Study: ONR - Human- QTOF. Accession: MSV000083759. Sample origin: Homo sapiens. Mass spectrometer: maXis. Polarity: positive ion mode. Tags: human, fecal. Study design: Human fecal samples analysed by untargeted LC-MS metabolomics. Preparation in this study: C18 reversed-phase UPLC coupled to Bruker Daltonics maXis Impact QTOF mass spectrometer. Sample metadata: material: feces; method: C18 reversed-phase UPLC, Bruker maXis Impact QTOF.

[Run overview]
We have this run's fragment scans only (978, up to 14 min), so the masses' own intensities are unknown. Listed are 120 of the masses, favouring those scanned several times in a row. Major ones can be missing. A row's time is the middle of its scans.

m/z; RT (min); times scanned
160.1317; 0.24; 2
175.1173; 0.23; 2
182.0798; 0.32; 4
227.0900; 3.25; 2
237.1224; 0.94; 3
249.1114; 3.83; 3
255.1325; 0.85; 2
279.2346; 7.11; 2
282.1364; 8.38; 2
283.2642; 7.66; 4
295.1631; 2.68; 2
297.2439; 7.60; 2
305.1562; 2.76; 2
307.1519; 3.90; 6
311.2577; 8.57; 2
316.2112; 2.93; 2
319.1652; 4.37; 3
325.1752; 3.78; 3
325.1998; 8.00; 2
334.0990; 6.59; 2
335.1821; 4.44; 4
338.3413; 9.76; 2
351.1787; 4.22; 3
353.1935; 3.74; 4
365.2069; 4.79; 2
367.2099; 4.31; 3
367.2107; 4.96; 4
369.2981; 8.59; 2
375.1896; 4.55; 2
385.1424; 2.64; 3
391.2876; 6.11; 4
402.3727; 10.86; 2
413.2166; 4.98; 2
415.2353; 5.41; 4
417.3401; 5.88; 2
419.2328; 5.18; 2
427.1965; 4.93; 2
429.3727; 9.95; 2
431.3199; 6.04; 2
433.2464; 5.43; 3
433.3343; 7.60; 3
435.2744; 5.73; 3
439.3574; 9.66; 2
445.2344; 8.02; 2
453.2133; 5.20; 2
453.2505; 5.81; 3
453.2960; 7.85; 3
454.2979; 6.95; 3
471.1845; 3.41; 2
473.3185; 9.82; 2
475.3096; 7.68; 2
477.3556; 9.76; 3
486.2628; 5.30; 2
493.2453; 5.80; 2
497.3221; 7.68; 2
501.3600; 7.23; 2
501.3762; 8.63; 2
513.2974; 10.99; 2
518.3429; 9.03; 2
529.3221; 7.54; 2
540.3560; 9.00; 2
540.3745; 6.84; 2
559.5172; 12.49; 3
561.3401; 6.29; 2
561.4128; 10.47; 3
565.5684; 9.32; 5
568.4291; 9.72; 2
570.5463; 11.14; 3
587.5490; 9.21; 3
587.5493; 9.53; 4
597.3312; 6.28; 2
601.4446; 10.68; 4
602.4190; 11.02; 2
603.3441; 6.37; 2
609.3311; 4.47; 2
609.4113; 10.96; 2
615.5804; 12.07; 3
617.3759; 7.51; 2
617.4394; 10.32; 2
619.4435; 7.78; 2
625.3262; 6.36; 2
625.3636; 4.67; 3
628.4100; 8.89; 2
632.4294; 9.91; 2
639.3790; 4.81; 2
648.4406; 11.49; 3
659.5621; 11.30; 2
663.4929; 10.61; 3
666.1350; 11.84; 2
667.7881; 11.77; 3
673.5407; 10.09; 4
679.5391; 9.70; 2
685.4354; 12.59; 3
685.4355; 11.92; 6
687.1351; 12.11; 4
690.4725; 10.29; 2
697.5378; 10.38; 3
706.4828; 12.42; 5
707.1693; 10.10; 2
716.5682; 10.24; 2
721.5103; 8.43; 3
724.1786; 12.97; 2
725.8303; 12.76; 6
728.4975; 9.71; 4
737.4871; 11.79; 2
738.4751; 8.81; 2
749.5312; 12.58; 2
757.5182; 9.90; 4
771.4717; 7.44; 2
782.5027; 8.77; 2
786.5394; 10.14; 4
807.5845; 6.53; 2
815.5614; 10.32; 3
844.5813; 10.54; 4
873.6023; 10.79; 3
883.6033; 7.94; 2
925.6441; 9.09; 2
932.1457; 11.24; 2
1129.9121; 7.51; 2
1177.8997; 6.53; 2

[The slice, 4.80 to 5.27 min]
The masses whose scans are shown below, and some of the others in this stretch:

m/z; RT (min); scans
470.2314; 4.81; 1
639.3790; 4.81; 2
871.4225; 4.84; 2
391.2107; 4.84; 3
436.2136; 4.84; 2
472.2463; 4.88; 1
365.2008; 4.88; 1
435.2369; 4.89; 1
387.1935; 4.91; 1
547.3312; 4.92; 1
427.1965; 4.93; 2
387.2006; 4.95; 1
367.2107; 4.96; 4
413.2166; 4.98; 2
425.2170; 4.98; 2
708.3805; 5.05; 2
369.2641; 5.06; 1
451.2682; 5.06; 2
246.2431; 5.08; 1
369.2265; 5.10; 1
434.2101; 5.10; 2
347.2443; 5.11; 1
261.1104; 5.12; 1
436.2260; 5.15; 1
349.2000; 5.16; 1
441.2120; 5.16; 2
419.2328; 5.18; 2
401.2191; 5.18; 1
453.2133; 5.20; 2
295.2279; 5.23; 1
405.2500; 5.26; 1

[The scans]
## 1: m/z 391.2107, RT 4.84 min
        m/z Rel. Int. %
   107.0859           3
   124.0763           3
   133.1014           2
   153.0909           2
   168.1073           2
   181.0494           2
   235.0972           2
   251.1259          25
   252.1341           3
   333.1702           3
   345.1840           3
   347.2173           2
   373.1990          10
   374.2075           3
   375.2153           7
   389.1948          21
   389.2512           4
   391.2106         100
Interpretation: Fragments: 373.1990 C20H30NaO5+, 347.2173 C19H32NaO4+, 181.0494 C9H9O4+, 153.0909 C9H13O2+, 133.1014 C10H13+, 107.0859 C8H11+. Ion formula C20H32NaO6+; adduct and structure open. (p = 0.91).
Structure candidates for C20H32O6 [M+Na]+, most likely first: COC(=O)C(C)C1CCC(C)(C=CC(=O)C(C)(C)CCCC(C)=O)OO1 (5%); CC(CCCC1(C)OCC2(CC(=O)O)CCC1O2)C(=O)C=CC(C)(C)O (5%); Picronolide, CCC1OC(=O)C(C)C(=O)C(C)C(O)C(C)CC(C)C(=O)C=CC1(C)O (5%); Platenolide A, CCC1CC(C)C(=O)C=CC=CCC(C)OC(=O)CC(O)C(OC)C1O (4%); not listed (81%)

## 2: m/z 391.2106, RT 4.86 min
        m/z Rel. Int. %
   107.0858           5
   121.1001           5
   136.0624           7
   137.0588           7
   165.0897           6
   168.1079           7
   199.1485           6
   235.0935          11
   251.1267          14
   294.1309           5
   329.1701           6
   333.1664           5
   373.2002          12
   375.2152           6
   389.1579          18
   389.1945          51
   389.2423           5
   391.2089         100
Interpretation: Losses from the precursor: H2O to 373.2002. Ion formula probably C20H32NaO6+. A better scan would help confirm this.

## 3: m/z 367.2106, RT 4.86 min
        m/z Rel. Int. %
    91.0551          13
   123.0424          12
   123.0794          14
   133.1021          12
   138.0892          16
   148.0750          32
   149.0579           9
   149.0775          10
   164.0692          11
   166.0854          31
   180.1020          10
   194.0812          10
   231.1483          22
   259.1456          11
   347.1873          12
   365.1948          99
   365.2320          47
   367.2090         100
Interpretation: Ion formula probably C18H32NaO6+. A better scan would help confirm this.

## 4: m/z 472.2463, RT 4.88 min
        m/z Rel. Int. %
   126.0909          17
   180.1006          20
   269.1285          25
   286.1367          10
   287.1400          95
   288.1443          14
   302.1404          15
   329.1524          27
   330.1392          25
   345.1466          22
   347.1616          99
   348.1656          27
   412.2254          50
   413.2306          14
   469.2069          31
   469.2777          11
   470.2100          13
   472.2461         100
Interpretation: Losses from the precursor: C2H4O2 to 412.2254. Assigned product ions: 412.2254 C23H30N3O4+, 329.1524 C23H21O2+, 287.1400 C16H19N2O3+. Ion C25H34N3O6+, likely [M+H]+ of C25H33N3O6; structure open. (p = 0.89)

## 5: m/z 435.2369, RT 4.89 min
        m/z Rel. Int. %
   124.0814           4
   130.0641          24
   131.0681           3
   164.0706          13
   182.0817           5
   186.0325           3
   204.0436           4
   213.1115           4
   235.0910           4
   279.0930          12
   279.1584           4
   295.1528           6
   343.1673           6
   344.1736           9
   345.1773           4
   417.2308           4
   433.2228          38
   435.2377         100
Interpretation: Ion formula probably C22H36NaO7+. A better scan would help confirm this.

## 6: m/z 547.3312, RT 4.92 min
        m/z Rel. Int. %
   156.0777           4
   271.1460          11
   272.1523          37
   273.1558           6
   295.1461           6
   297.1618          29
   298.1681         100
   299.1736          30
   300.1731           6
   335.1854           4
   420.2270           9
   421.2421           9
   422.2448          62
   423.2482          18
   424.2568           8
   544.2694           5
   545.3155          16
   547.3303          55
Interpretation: Ion formula probably C32H43N4O4+. A better scan would help confirm this. (p = 0.72)

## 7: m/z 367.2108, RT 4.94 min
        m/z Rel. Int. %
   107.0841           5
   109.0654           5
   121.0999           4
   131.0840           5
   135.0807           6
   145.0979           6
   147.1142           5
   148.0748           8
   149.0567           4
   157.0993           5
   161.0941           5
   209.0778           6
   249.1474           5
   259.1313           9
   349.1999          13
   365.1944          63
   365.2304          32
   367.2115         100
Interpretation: Losses from the precursor: H2O to 349.1999. Fragment formulas: 349.1999 C20H29O5+, 135.0807 C9H11O+. Ion formula probably C20H31O6+.

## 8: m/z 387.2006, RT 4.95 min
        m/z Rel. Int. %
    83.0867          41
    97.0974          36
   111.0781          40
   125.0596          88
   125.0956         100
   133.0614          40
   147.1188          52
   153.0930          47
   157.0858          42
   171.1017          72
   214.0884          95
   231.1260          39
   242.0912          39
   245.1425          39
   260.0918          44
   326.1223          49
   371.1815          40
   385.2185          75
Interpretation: Ion formula probably C19H31O8+. A better scan would help confirm this. Much of the strong signal is not assigned to this ion.

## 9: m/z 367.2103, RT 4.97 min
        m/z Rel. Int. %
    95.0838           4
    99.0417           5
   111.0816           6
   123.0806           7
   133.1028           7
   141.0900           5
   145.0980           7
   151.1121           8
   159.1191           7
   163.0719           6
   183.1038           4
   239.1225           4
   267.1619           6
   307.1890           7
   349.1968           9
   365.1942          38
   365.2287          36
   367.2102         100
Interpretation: Losses from the precursor: H2O to 349.1968, C2H4O2 to 307.1890. Ion formula probably C18H32NaO6+. A better scan would help confirm this.

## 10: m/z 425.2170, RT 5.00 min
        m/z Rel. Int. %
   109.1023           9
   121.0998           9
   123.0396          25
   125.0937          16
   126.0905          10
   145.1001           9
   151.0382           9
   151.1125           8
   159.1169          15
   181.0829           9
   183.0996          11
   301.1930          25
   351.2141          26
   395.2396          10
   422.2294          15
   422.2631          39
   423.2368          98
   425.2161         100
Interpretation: Losses from the precursor: C2H2O3 to 351.2141. Ion formula probably C20H34NaO8+. This spectrum alone may not be enough to confirm it.

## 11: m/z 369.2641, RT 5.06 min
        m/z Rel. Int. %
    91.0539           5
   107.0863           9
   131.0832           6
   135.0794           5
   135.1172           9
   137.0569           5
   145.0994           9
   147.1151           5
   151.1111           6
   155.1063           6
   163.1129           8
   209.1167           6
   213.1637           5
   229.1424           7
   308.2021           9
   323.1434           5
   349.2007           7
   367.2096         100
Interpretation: Ion formula probably C21H37O5+. A better scan would help confirm this. Much of the strong signal is not assigned to this ion.

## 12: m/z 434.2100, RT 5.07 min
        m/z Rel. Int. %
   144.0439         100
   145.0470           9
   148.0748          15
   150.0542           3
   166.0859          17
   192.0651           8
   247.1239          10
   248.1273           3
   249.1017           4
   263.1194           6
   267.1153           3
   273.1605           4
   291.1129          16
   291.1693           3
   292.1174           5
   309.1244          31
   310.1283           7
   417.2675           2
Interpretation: Assigned product ions: 247.1239 C17H15N2+, 166.0859 C9H12NO2+, 148.0748 C9H10NO+, 144.0439 C9H6NO+. Ion C25H28N3O4+, likely [M+H]+ of C25H27N3O4; structure open. (p = 0.79)

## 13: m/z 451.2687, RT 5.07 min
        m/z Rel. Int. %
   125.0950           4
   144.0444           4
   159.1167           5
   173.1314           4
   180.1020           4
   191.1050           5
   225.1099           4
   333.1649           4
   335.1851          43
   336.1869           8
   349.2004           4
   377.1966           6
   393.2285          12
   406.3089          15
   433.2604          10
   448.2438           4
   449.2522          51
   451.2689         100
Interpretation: Assigned ions: 335.1851 C17H28NaO5+, 159.1167 C12H15+. Ion formula probably C23H40NaO7+.

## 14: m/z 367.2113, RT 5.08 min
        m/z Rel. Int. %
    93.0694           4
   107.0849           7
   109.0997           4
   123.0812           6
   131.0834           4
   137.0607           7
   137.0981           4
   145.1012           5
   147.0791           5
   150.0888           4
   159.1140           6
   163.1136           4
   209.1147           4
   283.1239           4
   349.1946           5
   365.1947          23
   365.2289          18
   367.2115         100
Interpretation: Ion formula probably C18H32NaO6+. A better scan would help confirm this. (p = 0.70)

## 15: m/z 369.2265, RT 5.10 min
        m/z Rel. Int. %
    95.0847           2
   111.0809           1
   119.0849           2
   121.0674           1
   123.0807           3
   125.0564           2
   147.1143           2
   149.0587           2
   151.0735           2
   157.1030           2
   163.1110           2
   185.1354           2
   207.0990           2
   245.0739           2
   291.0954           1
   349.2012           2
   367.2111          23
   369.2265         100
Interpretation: Ion formula C18H34NaO6+; adduct and structure open. Another ion of the same compound would help confirm this.

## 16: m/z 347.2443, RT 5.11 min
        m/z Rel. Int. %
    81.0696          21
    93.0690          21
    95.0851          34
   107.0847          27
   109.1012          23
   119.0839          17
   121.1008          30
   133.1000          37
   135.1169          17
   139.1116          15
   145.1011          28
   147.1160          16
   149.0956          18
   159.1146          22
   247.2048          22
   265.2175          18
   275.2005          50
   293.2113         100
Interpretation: Fragments: 293.2113 C18H29O3+, 275.2005 C18H27O2+. Ion C18H35O6+, likely [M+H]+ of C18H34O6; structure open. (p = 0.96).
Structure candidates for C18H34O6 [M+H]+, most likely first: Phloionic acid, O=C(O)CCCCCCCC(O)C(O)CCCCCCCC(=O)O (37%); 13-(2,3-dihydroxycyclopentyl)-6,7-dihydroxytridecanoic acid, O=C(O)CCCCC(O)C(O)CCCCCCC1CCC(O)C1O (5%); not listed (58%)

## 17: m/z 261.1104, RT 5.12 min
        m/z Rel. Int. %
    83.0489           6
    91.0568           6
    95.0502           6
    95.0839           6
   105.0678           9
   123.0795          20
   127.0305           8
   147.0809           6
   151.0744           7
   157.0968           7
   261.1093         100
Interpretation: Ion formula probably C13H18NaO4+. A better scan would help confirm this. (p = 0.78)

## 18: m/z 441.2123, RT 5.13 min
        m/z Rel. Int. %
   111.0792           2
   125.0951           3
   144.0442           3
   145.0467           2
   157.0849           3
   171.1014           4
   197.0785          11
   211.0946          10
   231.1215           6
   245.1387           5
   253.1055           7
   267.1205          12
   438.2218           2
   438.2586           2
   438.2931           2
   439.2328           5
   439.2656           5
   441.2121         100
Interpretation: Assigned product ions: 245.1387 C12H21O5+, 171.1014 C9H15O3+, 157.0849 C8H13O3+, 145.0467 C4H10NaO4+, 125.0951 C8H13O+. Ion formula probably C20H34NaO9+.

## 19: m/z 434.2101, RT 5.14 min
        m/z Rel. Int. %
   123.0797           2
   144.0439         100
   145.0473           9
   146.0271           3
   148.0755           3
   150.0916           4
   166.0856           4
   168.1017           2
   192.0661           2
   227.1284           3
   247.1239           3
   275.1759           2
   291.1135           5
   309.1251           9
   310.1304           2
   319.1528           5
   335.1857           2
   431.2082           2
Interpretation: Fragment formulas: 166.0856 C9H12NO2+, 144.0439 C9H6NO+. Ion C25H28N3O4+, likely [M+H]+ of C25H27N3O4; structure open. (p = 0.77)

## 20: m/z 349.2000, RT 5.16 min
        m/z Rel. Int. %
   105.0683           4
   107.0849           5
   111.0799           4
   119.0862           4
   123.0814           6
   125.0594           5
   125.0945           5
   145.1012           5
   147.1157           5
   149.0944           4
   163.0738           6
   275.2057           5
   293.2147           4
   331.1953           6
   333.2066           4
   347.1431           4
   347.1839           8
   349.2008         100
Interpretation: Assigned product ions: 163.0738 C10H11O2+, 125.0594 C7H9O2+, 123.0814 C8H11O+, 107.0849 C8H11+. Ion formula probably C20H29O5+. (p = 0.54)

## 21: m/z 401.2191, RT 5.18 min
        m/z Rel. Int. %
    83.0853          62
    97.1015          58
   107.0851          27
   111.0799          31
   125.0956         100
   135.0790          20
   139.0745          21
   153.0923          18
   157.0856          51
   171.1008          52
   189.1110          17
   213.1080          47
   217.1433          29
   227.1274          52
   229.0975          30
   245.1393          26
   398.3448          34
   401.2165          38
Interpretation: Ion formula probably C20H33O8+. (p = 0.78)

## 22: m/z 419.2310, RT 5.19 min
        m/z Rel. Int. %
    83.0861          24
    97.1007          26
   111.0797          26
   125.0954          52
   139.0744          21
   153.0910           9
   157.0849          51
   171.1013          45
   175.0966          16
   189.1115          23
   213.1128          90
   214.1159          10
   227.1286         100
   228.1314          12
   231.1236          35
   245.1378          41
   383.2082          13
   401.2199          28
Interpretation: Losses from the precursor: H2O to 401.2199, 2 H2O to 383.2082. Fragment formulas: 227.1286 C12H19O4+, 213.1128 C11H17O4+, 157.0849 C8H13O3+, 125.0954 C8H13O+. Ion formula probably C20H35O9+.

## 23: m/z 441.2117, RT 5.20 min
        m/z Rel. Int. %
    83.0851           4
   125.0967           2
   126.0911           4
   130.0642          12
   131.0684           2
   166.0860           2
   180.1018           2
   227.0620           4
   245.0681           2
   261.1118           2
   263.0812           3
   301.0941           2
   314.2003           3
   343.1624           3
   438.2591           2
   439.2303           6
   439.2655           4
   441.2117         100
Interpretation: Ion formula C20H34NaO9+; adduct and structure open. A better scan would help confirm this.

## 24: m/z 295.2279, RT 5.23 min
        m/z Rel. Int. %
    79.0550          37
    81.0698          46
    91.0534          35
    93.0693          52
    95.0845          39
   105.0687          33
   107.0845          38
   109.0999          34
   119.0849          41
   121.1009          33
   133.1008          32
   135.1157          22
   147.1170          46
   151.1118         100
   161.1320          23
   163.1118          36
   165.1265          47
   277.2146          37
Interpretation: Losses from the precursor: H2O to 277.2146. Assigned ions: 165.1265 C11H17O+, 151.1118 C10H15O+, 93.0693 C7H9+. A weak lead: FA 18:3;O, C18H30O3, [M+H]+. (p = 0.69)

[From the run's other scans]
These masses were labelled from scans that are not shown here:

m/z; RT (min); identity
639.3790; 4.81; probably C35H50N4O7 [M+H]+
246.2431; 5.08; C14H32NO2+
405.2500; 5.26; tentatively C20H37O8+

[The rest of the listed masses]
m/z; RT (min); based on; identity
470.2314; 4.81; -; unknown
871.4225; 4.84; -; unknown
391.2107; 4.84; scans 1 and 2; C20H32NaO6+
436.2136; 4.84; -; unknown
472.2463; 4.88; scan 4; probably C25H33N3O6 [M+H]+
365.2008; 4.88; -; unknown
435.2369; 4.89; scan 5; tentatively C22H36NaO7+
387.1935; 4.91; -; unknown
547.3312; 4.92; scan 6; tentatively C32H43N4O4+
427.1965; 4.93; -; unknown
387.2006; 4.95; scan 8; tentatively C19H31O8+ (the spectrum may be mixed)
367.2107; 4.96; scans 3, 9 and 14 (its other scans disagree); tentatively C18H32NaO6+
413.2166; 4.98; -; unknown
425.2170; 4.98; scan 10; tentatively C20H34NaO8+
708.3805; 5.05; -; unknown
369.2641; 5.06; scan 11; tentatively C21H37O5+ (the spectrum may be mixed)
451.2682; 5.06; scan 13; tentatively C23H40NaO7+
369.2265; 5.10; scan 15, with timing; probably [M+Na]+ of the molecule that gives 347.2443 (C18H34O6)
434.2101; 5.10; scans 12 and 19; probably C25H27N3O4 [M+H]+
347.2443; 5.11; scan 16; probably C18H34O6 [M+H]+
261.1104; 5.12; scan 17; tentatively C13H18NaO4+
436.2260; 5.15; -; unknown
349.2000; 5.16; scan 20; tentatively C20H29O5+
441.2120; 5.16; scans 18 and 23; tentatively C20H34NaO9+
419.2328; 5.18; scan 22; tentatively C20H35O9+
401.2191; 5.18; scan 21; tentatively C20H33O8+
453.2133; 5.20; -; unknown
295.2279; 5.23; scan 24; tentatively FA 18:3;O, C18H30O3 [M+H]+

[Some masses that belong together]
- At 5.11 min, 2 masses probably come from one molecule, C18H34O6: 347.2443 [M+H]+ and 369.2265 [M+Na]+.